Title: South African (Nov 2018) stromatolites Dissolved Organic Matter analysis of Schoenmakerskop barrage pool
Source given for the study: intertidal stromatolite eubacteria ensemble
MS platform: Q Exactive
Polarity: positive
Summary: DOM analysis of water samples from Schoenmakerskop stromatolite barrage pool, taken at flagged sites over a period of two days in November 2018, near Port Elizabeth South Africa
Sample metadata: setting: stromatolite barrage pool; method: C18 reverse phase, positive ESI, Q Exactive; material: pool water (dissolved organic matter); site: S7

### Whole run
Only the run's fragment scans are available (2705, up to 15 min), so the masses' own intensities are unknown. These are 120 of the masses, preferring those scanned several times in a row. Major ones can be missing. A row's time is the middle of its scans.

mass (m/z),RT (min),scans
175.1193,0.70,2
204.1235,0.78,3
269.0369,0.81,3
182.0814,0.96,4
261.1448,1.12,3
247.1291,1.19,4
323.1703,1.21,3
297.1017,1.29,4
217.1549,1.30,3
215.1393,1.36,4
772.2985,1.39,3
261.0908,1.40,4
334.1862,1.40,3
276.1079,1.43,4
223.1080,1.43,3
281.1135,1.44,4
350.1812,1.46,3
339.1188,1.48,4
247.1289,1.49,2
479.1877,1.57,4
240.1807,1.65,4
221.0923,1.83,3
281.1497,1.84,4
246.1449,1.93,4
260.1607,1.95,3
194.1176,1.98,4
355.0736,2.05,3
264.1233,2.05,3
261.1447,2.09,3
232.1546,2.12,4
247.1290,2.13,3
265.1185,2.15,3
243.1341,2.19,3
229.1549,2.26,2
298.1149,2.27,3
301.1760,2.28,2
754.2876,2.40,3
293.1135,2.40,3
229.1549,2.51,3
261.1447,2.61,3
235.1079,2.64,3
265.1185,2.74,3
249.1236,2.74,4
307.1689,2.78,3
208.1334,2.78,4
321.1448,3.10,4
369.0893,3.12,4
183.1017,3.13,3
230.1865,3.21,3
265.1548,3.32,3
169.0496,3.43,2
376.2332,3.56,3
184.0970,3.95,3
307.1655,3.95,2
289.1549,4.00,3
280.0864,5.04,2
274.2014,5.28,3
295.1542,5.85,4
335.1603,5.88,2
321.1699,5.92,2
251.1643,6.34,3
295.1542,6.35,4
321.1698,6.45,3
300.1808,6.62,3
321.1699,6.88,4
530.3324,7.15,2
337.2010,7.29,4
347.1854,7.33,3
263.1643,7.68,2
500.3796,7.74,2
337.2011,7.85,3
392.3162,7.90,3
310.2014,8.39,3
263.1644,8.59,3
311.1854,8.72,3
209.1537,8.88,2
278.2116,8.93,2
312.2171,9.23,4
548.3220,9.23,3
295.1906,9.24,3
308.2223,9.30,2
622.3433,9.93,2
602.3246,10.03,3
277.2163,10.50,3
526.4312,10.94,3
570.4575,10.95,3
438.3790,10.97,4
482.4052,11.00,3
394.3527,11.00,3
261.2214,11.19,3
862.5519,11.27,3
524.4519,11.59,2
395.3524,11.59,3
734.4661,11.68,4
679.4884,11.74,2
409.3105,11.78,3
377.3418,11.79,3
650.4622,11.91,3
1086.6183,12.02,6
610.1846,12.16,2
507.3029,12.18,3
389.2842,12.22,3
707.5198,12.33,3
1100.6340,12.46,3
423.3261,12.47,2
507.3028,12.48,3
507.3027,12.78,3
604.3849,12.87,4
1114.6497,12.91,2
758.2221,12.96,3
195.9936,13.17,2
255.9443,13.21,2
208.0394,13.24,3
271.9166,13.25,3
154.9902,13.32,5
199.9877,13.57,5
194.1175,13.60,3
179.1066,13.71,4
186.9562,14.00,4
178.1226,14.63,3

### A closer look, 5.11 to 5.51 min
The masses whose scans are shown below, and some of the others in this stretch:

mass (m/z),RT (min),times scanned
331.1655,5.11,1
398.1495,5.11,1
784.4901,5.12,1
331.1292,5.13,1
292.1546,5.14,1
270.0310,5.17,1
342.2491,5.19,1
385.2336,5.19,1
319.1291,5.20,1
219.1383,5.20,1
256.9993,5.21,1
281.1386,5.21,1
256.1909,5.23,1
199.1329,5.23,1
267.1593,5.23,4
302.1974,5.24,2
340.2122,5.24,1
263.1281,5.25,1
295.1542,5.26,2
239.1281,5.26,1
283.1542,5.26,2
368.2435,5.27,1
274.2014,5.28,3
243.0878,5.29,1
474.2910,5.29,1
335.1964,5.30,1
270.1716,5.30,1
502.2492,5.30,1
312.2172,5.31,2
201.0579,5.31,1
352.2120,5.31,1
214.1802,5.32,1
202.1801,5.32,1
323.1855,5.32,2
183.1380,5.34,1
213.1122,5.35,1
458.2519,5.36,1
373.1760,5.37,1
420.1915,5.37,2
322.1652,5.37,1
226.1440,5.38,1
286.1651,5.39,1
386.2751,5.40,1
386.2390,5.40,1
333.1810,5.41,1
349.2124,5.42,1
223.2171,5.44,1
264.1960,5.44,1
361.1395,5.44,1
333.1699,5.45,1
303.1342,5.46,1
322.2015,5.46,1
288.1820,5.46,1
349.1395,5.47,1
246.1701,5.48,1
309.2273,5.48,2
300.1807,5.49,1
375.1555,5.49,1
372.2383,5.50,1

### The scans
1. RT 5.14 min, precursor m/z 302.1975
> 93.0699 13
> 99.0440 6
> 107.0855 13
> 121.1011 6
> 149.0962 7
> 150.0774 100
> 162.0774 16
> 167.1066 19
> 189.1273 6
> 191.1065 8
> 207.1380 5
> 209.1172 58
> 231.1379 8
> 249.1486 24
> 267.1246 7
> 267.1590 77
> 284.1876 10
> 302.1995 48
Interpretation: Best ion formula, uncertain: C15H28NO5+. This scan alone may not settle the call. Estimated probability 0.60.
Peak formulas, by exact mass: 93.0699: C7H9+ | 99.0440: C5H7O2+ | 107.0855: C8H11+ | 149.0962: C10H13O+ | 167.1066: C10H15O2+ | 189.1273: C13H17O+ | 191.1065: C12H15O2+ | 207.1380: C13H19O2+ | 209.1172: C12H17O3+ | 231.1379: C15H19O2+ | 249.1486: C15H21O3+ (2 H2O + NH3 lost) | 267.1590: C15H23O4+ (H2O + NH3 lost) | 302.1995: C15H28NO5+ (precursor)

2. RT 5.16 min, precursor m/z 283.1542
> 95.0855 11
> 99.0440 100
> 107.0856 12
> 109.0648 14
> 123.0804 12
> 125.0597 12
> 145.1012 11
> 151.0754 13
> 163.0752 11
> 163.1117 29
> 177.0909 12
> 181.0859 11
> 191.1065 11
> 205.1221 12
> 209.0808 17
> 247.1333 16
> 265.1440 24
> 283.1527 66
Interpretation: Ion formula C15H23O5+; adduct and structure open. Estimated probability 1.00.
Peak formulas, by exact mass: 95.0855: C7H11+ | 99.0440: C5H7O2+ | 107.0856: C8H11+ | 109.0648: C7H9O+ | 125.0597: C7H9O2+ | 151.0754: C9H11O2+ | 163.0752: C10H11O2+ | 163.1117: C11H15O+ | 177.0909: C11H13O2+ | 181.0859: C10H13O3+ | 191.1065: C12H15O2+ (C3H8O3 lost) | 205.1221: C13H17O2+ (C2H6O3 lost) | 209.0808: C11H13O4+ (C4H10O lost) | 247.1333: C15H19O3+ (2 H2O lost) | 265.1440: C15H21O4+ (H2O lost) | 283.1527: C15H23O5+ (precursor)

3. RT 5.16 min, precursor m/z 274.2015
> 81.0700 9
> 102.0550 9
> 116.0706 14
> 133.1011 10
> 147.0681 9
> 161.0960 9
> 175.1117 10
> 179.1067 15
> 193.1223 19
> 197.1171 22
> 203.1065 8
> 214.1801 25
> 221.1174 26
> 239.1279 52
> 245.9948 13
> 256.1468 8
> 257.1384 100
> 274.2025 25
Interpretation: C14H28NO4+; most likely C14H27NO4 as [M+H]+. No structure assigned.

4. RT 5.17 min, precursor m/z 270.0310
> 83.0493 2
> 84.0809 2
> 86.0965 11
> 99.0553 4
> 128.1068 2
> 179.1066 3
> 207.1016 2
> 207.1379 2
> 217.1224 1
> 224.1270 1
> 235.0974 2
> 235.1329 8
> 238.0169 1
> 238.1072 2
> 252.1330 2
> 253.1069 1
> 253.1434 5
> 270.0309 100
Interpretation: Fragments with one fitting formula: 99.0553 C4H7N2O+.

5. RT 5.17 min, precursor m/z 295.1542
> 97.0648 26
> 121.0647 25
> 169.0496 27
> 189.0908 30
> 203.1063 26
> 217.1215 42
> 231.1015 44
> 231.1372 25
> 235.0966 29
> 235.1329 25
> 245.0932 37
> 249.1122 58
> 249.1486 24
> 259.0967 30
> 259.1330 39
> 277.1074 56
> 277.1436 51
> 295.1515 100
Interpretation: Losses from the precursor: H2O to 277.1436, 2 H2O to 259.1330, C2H6O to 249.1122, CH2O2 + H2O to 231.1372. Fragments with one fitting formula: 169.0496 C8H9O4+, 121.0647 C8H9O+, 97.0648 C6H9O+.

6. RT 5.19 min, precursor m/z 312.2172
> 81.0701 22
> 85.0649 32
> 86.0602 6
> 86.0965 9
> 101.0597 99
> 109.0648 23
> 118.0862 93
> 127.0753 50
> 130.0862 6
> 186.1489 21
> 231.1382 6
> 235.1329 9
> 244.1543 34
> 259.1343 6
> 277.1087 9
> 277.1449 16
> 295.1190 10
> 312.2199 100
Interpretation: Losses from the precursor: C5H8 to 244.1543. Candidate ion formulas, none certain: C17H30NO4+, score 0.72. Assuming C17H30NO4+: fragment formulas: 244.1543 C12H22NO4+, 235.1329 C14H19O3+, 231.1382 C15H19O2+, 186.1489 C10H20NO2+, 130.0862 C6H12NO2+, 127.0753 C7H11O2+, 118.0862 C5H12NO2+, 109.0648 C7H9O+, 101.0597 C5H9O2+, 86.0965 C5H12N+, 86.0602 C4H8NO+, 85.0649 C5H9O+, 81.0701 C6H9+.

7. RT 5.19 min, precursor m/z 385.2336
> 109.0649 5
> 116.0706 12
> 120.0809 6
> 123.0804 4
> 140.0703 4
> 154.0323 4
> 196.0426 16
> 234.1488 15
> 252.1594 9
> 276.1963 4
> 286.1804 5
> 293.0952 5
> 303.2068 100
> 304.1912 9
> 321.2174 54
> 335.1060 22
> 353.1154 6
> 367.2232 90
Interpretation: C19H33N2O6+; most likely C19H32N2O6 as [M+H]+. No structure assigned. Estimated probability 0.78.
Peak formulas, by exact mass: 109.0649: C7H9O+ | 116.0706: C5H10NO2+ | 120.0809: C8H10N+ | 140.0703: C7H10NO2+ | 234.1488: C14H20NO2+ | 252.1594: C14H22NO3+ | 276.1963: C17H26NO2+ | 286.1804: C18H24NO2+ | 303.2068: C18H27N2O2+ | 304.1912: C18H26NO3+ | 321.2174: C18H29N2O3+ (CH2O2 + H2O lost) | 367.2232: C19H31N2O5+ (H2O lost)

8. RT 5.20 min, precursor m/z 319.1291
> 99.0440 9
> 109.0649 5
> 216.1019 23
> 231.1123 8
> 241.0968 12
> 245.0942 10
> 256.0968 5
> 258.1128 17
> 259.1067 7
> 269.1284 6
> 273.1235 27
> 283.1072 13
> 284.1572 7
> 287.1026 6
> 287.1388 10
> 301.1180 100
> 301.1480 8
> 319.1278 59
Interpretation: Ion formula C16H19N2O5+; adduct and structure open. Estimated probability 0.98.
Peak formulas, by exact mass: 99.0440: C5H7O2+ | 109.0649: C7H9O+ | 216.1019: C13H14NO2+ | 231.1123: C13H15N2O2+ (C3H4O3 lost) | 241.0968: C14H13N2O2+ (C2H6O3 lost) | 256.0968: C15H14NO3+ (CH5NO2 lost) | 258.1128: C15H16NO3+ (CH3NO2 lost) | 259.1067: C14H15N2O3+ (C2H4O2 lost) | 273.1235: C15H17N2O3+ (CH2O2 lost) | 283.1072: C16H15N2O3+ (2 H2O lost) | 287.1026: C15H15N2O4+ (CH4O lost) | 301.1180: C16H17N2O4+ (H2O lost) | 319.1278: C16H19N2O5+ (precursor)

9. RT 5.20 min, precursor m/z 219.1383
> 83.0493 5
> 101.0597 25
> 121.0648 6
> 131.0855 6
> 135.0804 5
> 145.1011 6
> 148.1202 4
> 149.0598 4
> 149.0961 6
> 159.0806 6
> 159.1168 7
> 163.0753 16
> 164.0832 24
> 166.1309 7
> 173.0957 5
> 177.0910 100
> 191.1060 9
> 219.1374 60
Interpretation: Ion formula C14H19O2+; adduct and structure open. Estimated probability 0.99.
Peak formulas, by exact mass: 83.0493: C5H7O+ | 101.0597: C5H9O2+ | 121.0648: C8H9O+ (C6H10O lost) | 131.0855: C10H11+ (C4H8O2 lost) | 135.0804: C9H11O+ (C5H8O lost) | 149.0598: C9H9O2+ (C5H10 lost) | 149.0961: C10H13O+ (C4H6O lost) | 159.0806: C11H11O+ (C3H8O lost) | 159.1168: C12H15+ (C2H4O2 lost) | 163.0753: C10H11O2+ (C4H8 lost) | 164.0832: C10H12O2+• | 173.0957: C12H13O+ (C2H6O lost) | 177.0910: C11H13O2+ (C3H6 lost) | 191.1060: C12H15O2+ (C2H4 lost) | 219.1374: C14H19O2+ (precursor)

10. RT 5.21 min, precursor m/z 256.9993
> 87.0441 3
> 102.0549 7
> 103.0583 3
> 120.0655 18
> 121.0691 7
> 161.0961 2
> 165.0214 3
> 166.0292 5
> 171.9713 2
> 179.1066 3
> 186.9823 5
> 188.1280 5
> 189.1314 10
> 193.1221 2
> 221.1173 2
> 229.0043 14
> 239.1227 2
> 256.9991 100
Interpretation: Ion formula C9H7Cl2N4O+; adduct and structure open.

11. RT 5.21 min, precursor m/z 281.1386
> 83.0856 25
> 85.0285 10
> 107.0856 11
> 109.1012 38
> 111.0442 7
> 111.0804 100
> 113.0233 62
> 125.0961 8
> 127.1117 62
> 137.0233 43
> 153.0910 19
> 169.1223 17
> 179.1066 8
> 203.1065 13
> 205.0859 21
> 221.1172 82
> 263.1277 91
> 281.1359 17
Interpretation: C15H21O5+; most likely C15H20O5 as [M+H]+. No structure assigned. Estimated probability 0.94.
Peak formulas, by exact mass: 83.0856: C6H11+ | 85.0285: C4H5O2+ | 107.0856: C8H11+ | 109.1012: C8H13+ | 111.0442: C6H7O2+ | 111.0804: C7H11O+ | 113.0233: C5H5O3+ | 125.0961: C8H13O+ | 127.1117: C8H15O+ | 137.0233: C7H5O3+ | 153.0910: C9H13O2+ | 169.1223: C10H17O2+ | 179.1066: C11H15O2+ | 203.1065: C13H15O2+ (C2H6O3 lost) | 205.0859: C12H13O3+ (C3H8O2 lost) | 221.1172: C13H17O3+ (C2H4O2 lost) | 263.1277: C15H19O4+ (H2O lost) | 281.1359: C15H21O5+ (precursor)

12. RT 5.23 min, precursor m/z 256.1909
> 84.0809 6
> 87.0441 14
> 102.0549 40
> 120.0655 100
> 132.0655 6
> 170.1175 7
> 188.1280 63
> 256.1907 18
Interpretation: Ion formula C14H26NO3+; adduct and structure open. Estimated probability 0.99.
Peak formulas, by exact mass: 84.0809: C5H10N+ | 87.0441: C4H7O2+ | 102.0549: C4H8NO2+ | 120.0655: C4H10NO3+ | 132.0655: C5H10NO3+ | 170.1175: C9H16NO2+ (C5H10O lost) | 188.1280: C9H18NO3+ (C5H8 lost) | 256.1907: C14H26NO3+ (precursor)

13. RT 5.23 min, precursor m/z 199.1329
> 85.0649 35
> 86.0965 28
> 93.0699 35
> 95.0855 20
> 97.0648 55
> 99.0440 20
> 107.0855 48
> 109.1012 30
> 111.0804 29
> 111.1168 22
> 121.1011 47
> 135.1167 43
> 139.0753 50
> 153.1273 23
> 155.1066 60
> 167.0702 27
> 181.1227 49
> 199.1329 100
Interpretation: Losses from the precursor: H2O to 181.1227, CH2O2 to 153.1273, CH2O2 + H2O to 135.1167. Fragments with one fitting formula: 155.1066 C9H15O2+, 153.1273 C10H17O+, 135.1167 C10H15+, 111.1168 C8H15+, 111.0804 C7H11O+, 109.1012 C8H13+, 107.0855 C8H11+, 99.0440 C5H7O2+, 97.0648 C6H9O+, 95.0855 C7H11+, 93.0699 C7H9+, 85.0649 C5H9O+.

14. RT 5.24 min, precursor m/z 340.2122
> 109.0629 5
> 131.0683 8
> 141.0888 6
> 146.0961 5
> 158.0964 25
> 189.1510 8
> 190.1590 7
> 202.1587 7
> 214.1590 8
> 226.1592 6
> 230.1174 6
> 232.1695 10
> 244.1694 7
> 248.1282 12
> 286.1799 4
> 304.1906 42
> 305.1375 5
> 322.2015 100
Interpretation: C18H30NO5+; most likely C18H29NO5 as [M+H]+. No structure assigned. Estimated probability 0.98.
Peak formulas, by exact mass: 146.0961: C10H12N+ | 158.0964: C11H12N+ | 190.1590: C13H20N+ | 202.1587: C14H20N+ | 214.1590: C15H20N+ | 226.1592: C16H20N+ | 232.1695: C15H22NO+ | 244.1694: C16H22NO+ | 286.1799: C18H24NO2+ (3 H2O lost) | 304.1906: C18H26NO3+ (2 H2O lost) | 322.2015: C18H28NO4+ (H2O lost)

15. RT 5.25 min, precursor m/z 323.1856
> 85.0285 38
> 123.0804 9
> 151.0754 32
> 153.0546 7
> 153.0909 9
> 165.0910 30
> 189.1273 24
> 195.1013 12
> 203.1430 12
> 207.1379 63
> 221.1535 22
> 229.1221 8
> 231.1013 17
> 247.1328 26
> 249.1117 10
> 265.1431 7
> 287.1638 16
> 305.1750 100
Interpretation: Ion formula C18H27O5+; adduct and structure open. Estimated probability 1.00.
Peak formulas, by exact mass: 85.0285: C4H5O2+ | 151.0754: C9H11O2+ | 153.0546: C8H9O3+ | 153.0909: C9H13O2+ | 165.0910: C10H13O2+ | 189.1273: C13H17O+ | 195.1013: C11H15O3+ | 203.1430: C14H19O+ | 207.1379: C13H19O2+ | 221.1535: C14H21O2+ | 229.1221: C15H17O2+ | 247.1328: C15H19O3+ (C3H8O2 lost) | 249.1117: C14H17O4+ (C4H10O lost) | 265.1431: C15H21O4+ (C3H6O lost) | 287.1638: C18H23O3+ (2 H2O lost) | 305.1750: C18H25O4+ (H2O lost)

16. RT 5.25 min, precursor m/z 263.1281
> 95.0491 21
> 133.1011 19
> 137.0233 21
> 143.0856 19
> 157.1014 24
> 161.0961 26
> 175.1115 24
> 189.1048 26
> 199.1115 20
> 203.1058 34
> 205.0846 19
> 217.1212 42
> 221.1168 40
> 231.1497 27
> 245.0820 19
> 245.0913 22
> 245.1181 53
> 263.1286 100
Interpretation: Comes out with scan 11, and together they fit one molecule, C15H20O5, as [M+H]+ there and [M+H-H2O]+ here. So this ion is probably C15H19O4+.
Peak formulas, by exact mass: 95.0491: C6H7O+ | 137.0233: C7H5O3+ | 143.0856: C11H11+ | 157.1014: C12H13+ | 161.0961: C11H13O+ | 175.1115: C12H15O+ (C3H4O3 lost) | 199.1115: C14H15O+ (CH2O2 + H2O lost) | 203.1058: C13H15O2+ (C2H4O2 lost) | 221.1168: C13H17O3+ (C2H2O lost) | 245.1181: C15H17O3+ (H2O lost) | 263.1286: C15H19O4+ (precursor)

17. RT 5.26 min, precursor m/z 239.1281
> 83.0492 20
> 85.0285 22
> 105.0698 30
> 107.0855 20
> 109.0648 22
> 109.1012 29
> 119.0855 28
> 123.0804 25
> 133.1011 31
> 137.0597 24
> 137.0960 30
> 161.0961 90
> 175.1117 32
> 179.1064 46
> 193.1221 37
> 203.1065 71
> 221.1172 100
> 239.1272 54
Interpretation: C13H19O4+; most likely C13H18O4 as [M+H]+. No structure assigned. Estimated probability 0.92.
Peak formulas, by exact mass: 83.0492: C5H7O+ | 85.0285: C4H5O2+ | 105.0698: C8H9+ | 107.0855: C8H11+ | 109.0648: C7H9O+ | 109.1012: C8H13+ | 119.0855: C9H11+ | 137.0597: C8H9O2+ | 137.0960: C9H13O+ | 161.0961: C11H13O+ (C2H6O3 lost) | 175.1117: C12H15O+ (CH2O2 + H2O lost) | 179.1064: C11H15O2+ (C2H4O2 lost) | 193.1221: C12H17O2+ (CH2O2 lost) | 203.1065: C13H15O2+ (2 H2O lost) | 221.1172: C13H17O3+ (H2O lost) | 239.1272: C13H19O4+ (precursor)

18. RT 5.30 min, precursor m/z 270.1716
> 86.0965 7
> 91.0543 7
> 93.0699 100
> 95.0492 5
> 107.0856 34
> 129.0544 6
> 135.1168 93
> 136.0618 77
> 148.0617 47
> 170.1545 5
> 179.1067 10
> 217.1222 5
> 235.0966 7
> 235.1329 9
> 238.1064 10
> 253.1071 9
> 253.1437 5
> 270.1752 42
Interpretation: C15H20N5+; most likely C15H19N5 as [M+H]+. No structure assigned. Estimated probability 0.91.
Peak formulas, by exact mass: 86.0965: C5H12N+ | 91.0543: C7H7+ | 93.0699: C7H9+ | 107.0856: C8H11+ | 135.1168: C10H15+ | 136.0618: C5H6N5+ | 148.0617: C6H6N5+

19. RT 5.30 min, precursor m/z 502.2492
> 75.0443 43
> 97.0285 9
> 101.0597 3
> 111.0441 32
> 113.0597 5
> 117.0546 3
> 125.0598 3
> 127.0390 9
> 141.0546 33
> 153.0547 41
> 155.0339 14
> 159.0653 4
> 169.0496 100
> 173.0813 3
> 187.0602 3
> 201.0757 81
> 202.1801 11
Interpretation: Fragments with one fitting formula: 169.0496 C8H9O4+, 155.0339 C7H7O4+, 153.0547 C8H9O3+, 141.0546 C7H9O3+, 127.0390 C6H7O3+, 113.0597 C6H9O2+, 111.0441 C6H7O2+, 97.0285 C5H5O2+, 75.0443 C3H7O2+. Candidate ion formulas, none certain: C24H42NO6P2+, score 0.12.

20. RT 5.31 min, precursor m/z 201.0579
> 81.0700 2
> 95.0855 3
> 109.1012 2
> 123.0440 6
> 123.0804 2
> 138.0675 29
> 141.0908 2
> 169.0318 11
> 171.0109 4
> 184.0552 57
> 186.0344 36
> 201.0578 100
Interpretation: C9H13O3S+; most likely C9H12O3S as [M+H]+. No structure assigned. Estimated probability 0.97.
Structure candidates for C9H12O3S [M+H]+, most likely first: 1,4-dimethoxy-2-methylsulfinylbenzene, COc1ccc(OC)c(S(C)=O)c1: 0.06 | 1,2-dimethoxy-4-methylsulfinylbenzene, COc1ccc(S(C)=O)cc1OC: 0.06 | none of these: 0.88
Peak formulas, by exact mass: 95.0855: C7H11+ | 123.0440: C7H7O2+ (C2H6OS lost) | 138.0675: C8H10O2+• | 169.0318: C8H9O2S+ (CH4O lost) | 171.0109: C7H7O3S+ (C2H6 lost) | 184.0552: C9H12O2S+• | 186.0344: C8H10O3S+• | 201.0578: C9H13O3S+ (precursor)

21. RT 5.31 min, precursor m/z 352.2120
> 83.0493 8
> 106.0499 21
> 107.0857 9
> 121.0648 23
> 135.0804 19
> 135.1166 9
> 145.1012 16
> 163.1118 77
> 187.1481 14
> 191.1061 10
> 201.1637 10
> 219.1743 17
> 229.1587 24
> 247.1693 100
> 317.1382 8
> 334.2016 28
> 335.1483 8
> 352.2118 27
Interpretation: C19H30NO5+; most likely C19H29NO5 as [M+H]+. No structure assigned. Estimated probability 0.86.
Peak formulas, by exact mass: 83.0493: C5H7O+ | 106.0499: C3H8NO3+ | 107.0857: C8H11+ | 121.0648: C8H9O+ | 135.0804: C9H11O+ | 135.1166: C10H15+ | 163.1118: C11H15O+ | 187.1481: C14H19+ | 191.1061: C12H15O2+ | 201.1637: C15H21+ | 219.1743: C15H23O+ | 229.1587: C16H21O+ | 247.1693: C16H23O2+ | 334.2016: C19H28NO4+ (H2O lost) | 352.2118: C19H30NO5+ (precursor)

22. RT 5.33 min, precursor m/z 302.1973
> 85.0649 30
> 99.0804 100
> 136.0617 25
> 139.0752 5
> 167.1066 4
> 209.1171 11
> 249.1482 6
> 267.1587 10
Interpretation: Fragments with one fitting formula: 136.0617 C5H6N5+, 99.0804 C6H11O+, 85.0649 C5H9O+. Commonly read as 136.0617 (protonated adenine), though other structures fit. Candidate ion formulas, none certain: C15H28NO5+, score 0.18.

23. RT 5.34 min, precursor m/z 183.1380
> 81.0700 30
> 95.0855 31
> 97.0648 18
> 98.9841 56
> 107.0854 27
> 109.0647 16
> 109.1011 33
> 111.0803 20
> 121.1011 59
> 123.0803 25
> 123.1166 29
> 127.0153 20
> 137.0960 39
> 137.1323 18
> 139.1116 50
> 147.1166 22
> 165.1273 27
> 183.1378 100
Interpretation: Ion formula C11H19O2+; adduct and structure open. Estimated probability 0.97.
Peak formulas, by exact mass: 81.0700: C6H9+ | 95.0855: C7H11+ (C4H8O2 lost) | 97.0648: C6H9O+ (C5H10O lost) | 107.0854: C8H11+ (C3H8O2 lost) | 109.0647: C7H9O+ (C4H10O lost) | 109.1011: C8H13+ (C3H6O2 lost) | 111.0803: C7H11O+ (C4H8O lost) | 123.1166: C9H15+ (C2H4O2 lost) | 137.0960: C9H13O+ (C2H6O lost) | 137.1323: C10H17+ (CH2O2 lost) | 139.1116: C9H15O+ (C2H4O lost) | 147.1166: C11H15+ (2 H2O lost) | 165.1273: C11H17O+ (H2O lost) | 183.1378: C11H19O2+ (precursor)

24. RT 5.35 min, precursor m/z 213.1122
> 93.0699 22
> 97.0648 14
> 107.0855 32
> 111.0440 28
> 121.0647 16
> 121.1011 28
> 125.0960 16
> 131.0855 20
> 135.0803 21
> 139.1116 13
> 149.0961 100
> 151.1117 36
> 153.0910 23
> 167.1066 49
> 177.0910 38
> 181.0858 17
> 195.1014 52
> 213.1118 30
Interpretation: Ion formula C11H17O4+; adduct and structure open. Estimated probability 1.00.
Peak formulas, by exact mass: 93.0699: C7H9+ | 97.0648: C6H9O+ | 107.0855: C8H11+ | 111.0440: C6H7O2+ | 121.0647: C8H9O+ (C3H8O3 lost) | 125.0960: C8H13O+ (C3H4O3 lost) | 131.0855: C10H11+ | 135.0803: C9H11O+ (C2H6O3 lost) | 139.1116: C9H15O+ (C2H2O3 lost) | 149.0961: C10H13O+ (CH2O2 + H2O lost) | 151.1117: C10H15O+ (CH2O3 lost) | 153.0910: C9H13O2+ (C2H4O2 lost) | 167.1066: C10H15O2+ (CH2O2 lost) | 177.0910: C11H13O2+ (2 H2O lost) | 181.0858: C10H13O3+ (CH4O lost) | 195.1014: C11H15O3+ (H2O lost) | 213.1118: C11H17O4+ (precursor)

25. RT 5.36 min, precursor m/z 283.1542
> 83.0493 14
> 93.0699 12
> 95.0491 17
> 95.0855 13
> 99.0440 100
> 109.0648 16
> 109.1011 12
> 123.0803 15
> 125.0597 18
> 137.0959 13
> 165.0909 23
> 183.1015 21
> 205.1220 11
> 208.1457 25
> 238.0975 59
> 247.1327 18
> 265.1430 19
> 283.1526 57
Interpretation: C15H23O5+; most likely C15H22O5 as [M+H]+. No structure assigned. Estimated probability 0.77.
Structure candidates for C15H22O5 [M+H]+, most likely first: artemisinin, CC1CCC2C(C)C(=O)OC3OC4(C)CCC1C32OO4: 0.06 | Mitibetaimol E, CC1(C)C=CC(=O)C2(C)OC2C(O)CC2(C)OC2C1O: 0.05 | CC(C=CC1(O)C2(C)COC1(C)CC(O)C2)=CC(=O)O: 0.05 | none of these: 0.84
Peak formulas, by exact mass: 83.0493: C5H7O+ | 93.0699: C7H9+ | 95.0491: C6H7O+ | 95.0855: C7H11+ | 99.0440: C5H7O2+ | 109.0648: C7H9O+ | 109.1011: C8H13+ | 125.0597: C7H9O2+ | 137.0959: C9H13O+ | 165.0909: C10H13O2+ | 183.1015: C10H15O3+ | 205.1220: C13H17O2+ (C2H6O3 lost) | 208.1457: C13H20O2+• | 247.1327: C15H19O3+ (2 H2O lost) | 265.1430: C15H21O4+ (H2O lost) | 283.1526: C15H23O5+ (precursor)

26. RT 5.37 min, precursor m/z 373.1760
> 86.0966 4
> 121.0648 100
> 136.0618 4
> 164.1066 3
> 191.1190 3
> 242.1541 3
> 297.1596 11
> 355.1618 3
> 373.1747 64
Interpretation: Ion formula C20H25N2O5+; adduct and structure open. Estimated probability 0.99.
Peak formulas, by exact mass: 121.0648: C8H9O+ | 297.1596: C18H21N2O2+ (C2H4O3 lost) | 373.1747: C20H25N2O5+ (precursor)

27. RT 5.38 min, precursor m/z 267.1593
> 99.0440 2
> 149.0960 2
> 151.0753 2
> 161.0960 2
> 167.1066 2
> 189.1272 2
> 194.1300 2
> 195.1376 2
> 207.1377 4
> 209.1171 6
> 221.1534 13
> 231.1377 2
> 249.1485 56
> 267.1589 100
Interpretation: [M+H]+ of C15H22O4; best candidate, uncertain: CC1=COC2OC3(C)CCC4C(C)CCC1C24OO3. Estimated probability 0.63.
Structure candidates for C15H22O4 [M+H]+, most likely first: CC1=COC2OC3(C)CCC4C(C)CCC1C24OO3: 0.63 | Deoxyartemisinin, CC1CCC2C(C)C(=O)OC3OC4(C)CCC1C32O4: 0.05 | none of these: 0.32
Peak formulas, by exact mass: 151.0753: C9H11O2+ | 195.1376: C12H19O2+ (C3H4O2 lost) | 207.1377: C13H19O2+ (C2H4O2 lost) | 209.1171: C12H17O3+ (C3H6O lost) | 221.1534: C14H21O2+ (CH2O2 lost) | 249.1485: C15H21O3+ (H2O lost) | 267.1589: C15H23O4+ (precursor)

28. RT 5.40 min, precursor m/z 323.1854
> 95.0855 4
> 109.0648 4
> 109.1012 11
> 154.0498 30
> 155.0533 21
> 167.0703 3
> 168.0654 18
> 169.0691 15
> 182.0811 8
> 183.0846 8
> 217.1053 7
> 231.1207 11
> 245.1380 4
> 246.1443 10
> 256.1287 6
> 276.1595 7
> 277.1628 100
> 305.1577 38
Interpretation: Best ion formula, uncertain: C18H27O5+. This scan alone may not settle the call. Some main peaks are unassigned, so the spectrum may be mixed.

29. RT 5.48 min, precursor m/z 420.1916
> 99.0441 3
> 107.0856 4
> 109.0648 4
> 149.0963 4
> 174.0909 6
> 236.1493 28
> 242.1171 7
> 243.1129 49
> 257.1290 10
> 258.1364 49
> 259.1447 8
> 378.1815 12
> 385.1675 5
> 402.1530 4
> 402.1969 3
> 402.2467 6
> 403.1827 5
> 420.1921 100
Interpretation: Losses from the precursor: C2H2O to 378.1815. Fragments with one fitting formula: 149.0963 C10H13O+, 109.0648 C7H9O+, 107.0856 C8H11+, 99.0441 C5H7O2+.

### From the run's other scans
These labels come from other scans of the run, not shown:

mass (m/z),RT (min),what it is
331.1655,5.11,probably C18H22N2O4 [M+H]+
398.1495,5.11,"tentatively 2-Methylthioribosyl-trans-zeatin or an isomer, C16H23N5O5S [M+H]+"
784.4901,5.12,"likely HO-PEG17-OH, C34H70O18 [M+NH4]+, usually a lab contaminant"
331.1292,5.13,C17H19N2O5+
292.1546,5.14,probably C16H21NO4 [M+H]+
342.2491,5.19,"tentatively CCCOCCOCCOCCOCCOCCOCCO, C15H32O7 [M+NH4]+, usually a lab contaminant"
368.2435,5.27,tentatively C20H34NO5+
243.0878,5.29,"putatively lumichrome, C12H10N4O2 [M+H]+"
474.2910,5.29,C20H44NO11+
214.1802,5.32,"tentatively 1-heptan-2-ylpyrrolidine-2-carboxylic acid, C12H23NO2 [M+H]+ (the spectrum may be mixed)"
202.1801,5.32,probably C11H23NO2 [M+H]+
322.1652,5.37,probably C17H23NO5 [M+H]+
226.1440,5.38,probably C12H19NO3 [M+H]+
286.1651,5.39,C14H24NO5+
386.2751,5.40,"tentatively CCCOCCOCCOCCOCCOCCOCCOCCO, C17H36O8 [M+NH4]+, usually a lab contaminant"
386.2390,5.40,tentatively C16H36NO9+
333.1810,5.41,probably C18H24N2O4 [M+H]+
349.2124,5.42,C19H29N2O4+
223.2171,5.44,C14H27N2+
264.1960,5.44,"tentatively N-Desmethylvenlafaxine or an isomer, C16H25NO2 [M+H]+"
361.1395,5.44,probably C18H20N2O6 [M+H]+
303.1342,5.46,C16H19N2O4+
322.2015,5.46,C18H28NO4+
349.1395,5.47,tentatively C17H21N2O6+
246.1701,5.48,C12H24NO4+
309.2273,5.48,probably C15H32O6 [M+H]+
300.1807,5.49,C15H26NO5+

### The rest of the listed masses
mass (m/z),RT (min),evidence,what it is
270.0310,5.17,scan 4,unknown
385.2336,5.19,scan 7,probably C19H32N2O6 [M+H]+
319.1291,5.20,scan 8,C16H19N2O5+
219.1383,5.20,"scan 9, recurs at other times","C14H19O2+ (perhaps background, or a peak's tail)"
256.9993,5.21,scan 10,probably C9H7Cl2N4O+
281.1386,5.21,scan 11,probably C15H20O5 [M+H]+
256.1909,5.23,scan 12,C14H26NO3+
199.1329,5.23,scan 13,unknown
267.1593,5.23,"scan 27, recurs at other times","tentatively CC1=COC2OC3(C)CCC4C(C)CCC1C24OO3, C15H22O4 [M+H]+ (perhaps background, or a peak's tail)"
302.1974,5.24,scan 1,tentatively C15H28NO5+
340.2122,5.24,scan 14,probably C18H29NO5 [M+H]+
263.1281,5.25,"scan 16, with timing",probably [M+H-H2O]+ of the molecule that gives 281.1386 (C15H20O5)
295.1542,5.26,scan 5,unknown
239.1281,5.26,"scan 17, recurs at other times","probably C13H18O4 [M+H]+ (perhaps background, or a peak's tail)"
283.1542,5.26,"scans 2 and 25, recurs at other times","probably C15H22O5 [M+H]+ (perhaps background, or a peak's tail)"
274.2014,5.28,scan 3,probably C14H27NO4 [M+H]+
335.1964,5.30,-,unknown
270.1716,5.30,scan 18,probably C15H19N5 [M+H]+
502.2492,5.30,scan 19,unknown
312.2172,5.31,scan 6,unknown
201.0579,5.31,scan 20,probably C9H12O3S [M+H]+
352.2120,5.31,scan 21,probably C19H29NO5 [M+H]+
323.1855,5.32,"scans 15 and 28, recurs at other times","C18H27O5+ (perhaps background, or a peak's tail)"
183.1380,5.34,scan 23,C11H19O2+
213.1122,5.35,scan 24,C11H17O4+
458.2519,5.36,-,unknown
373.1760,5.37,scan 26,C20H25N2O5+
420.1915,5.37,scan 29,unknown
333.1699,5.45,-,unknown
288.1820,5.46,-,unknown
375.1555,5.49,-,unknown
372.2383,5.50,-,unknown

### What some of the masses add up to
- At 5.21 min, 2 masses probably come from one molecule, C15H20O5: 281.1386 [M+H]+ and 263.1281 [M+H-H2O]+.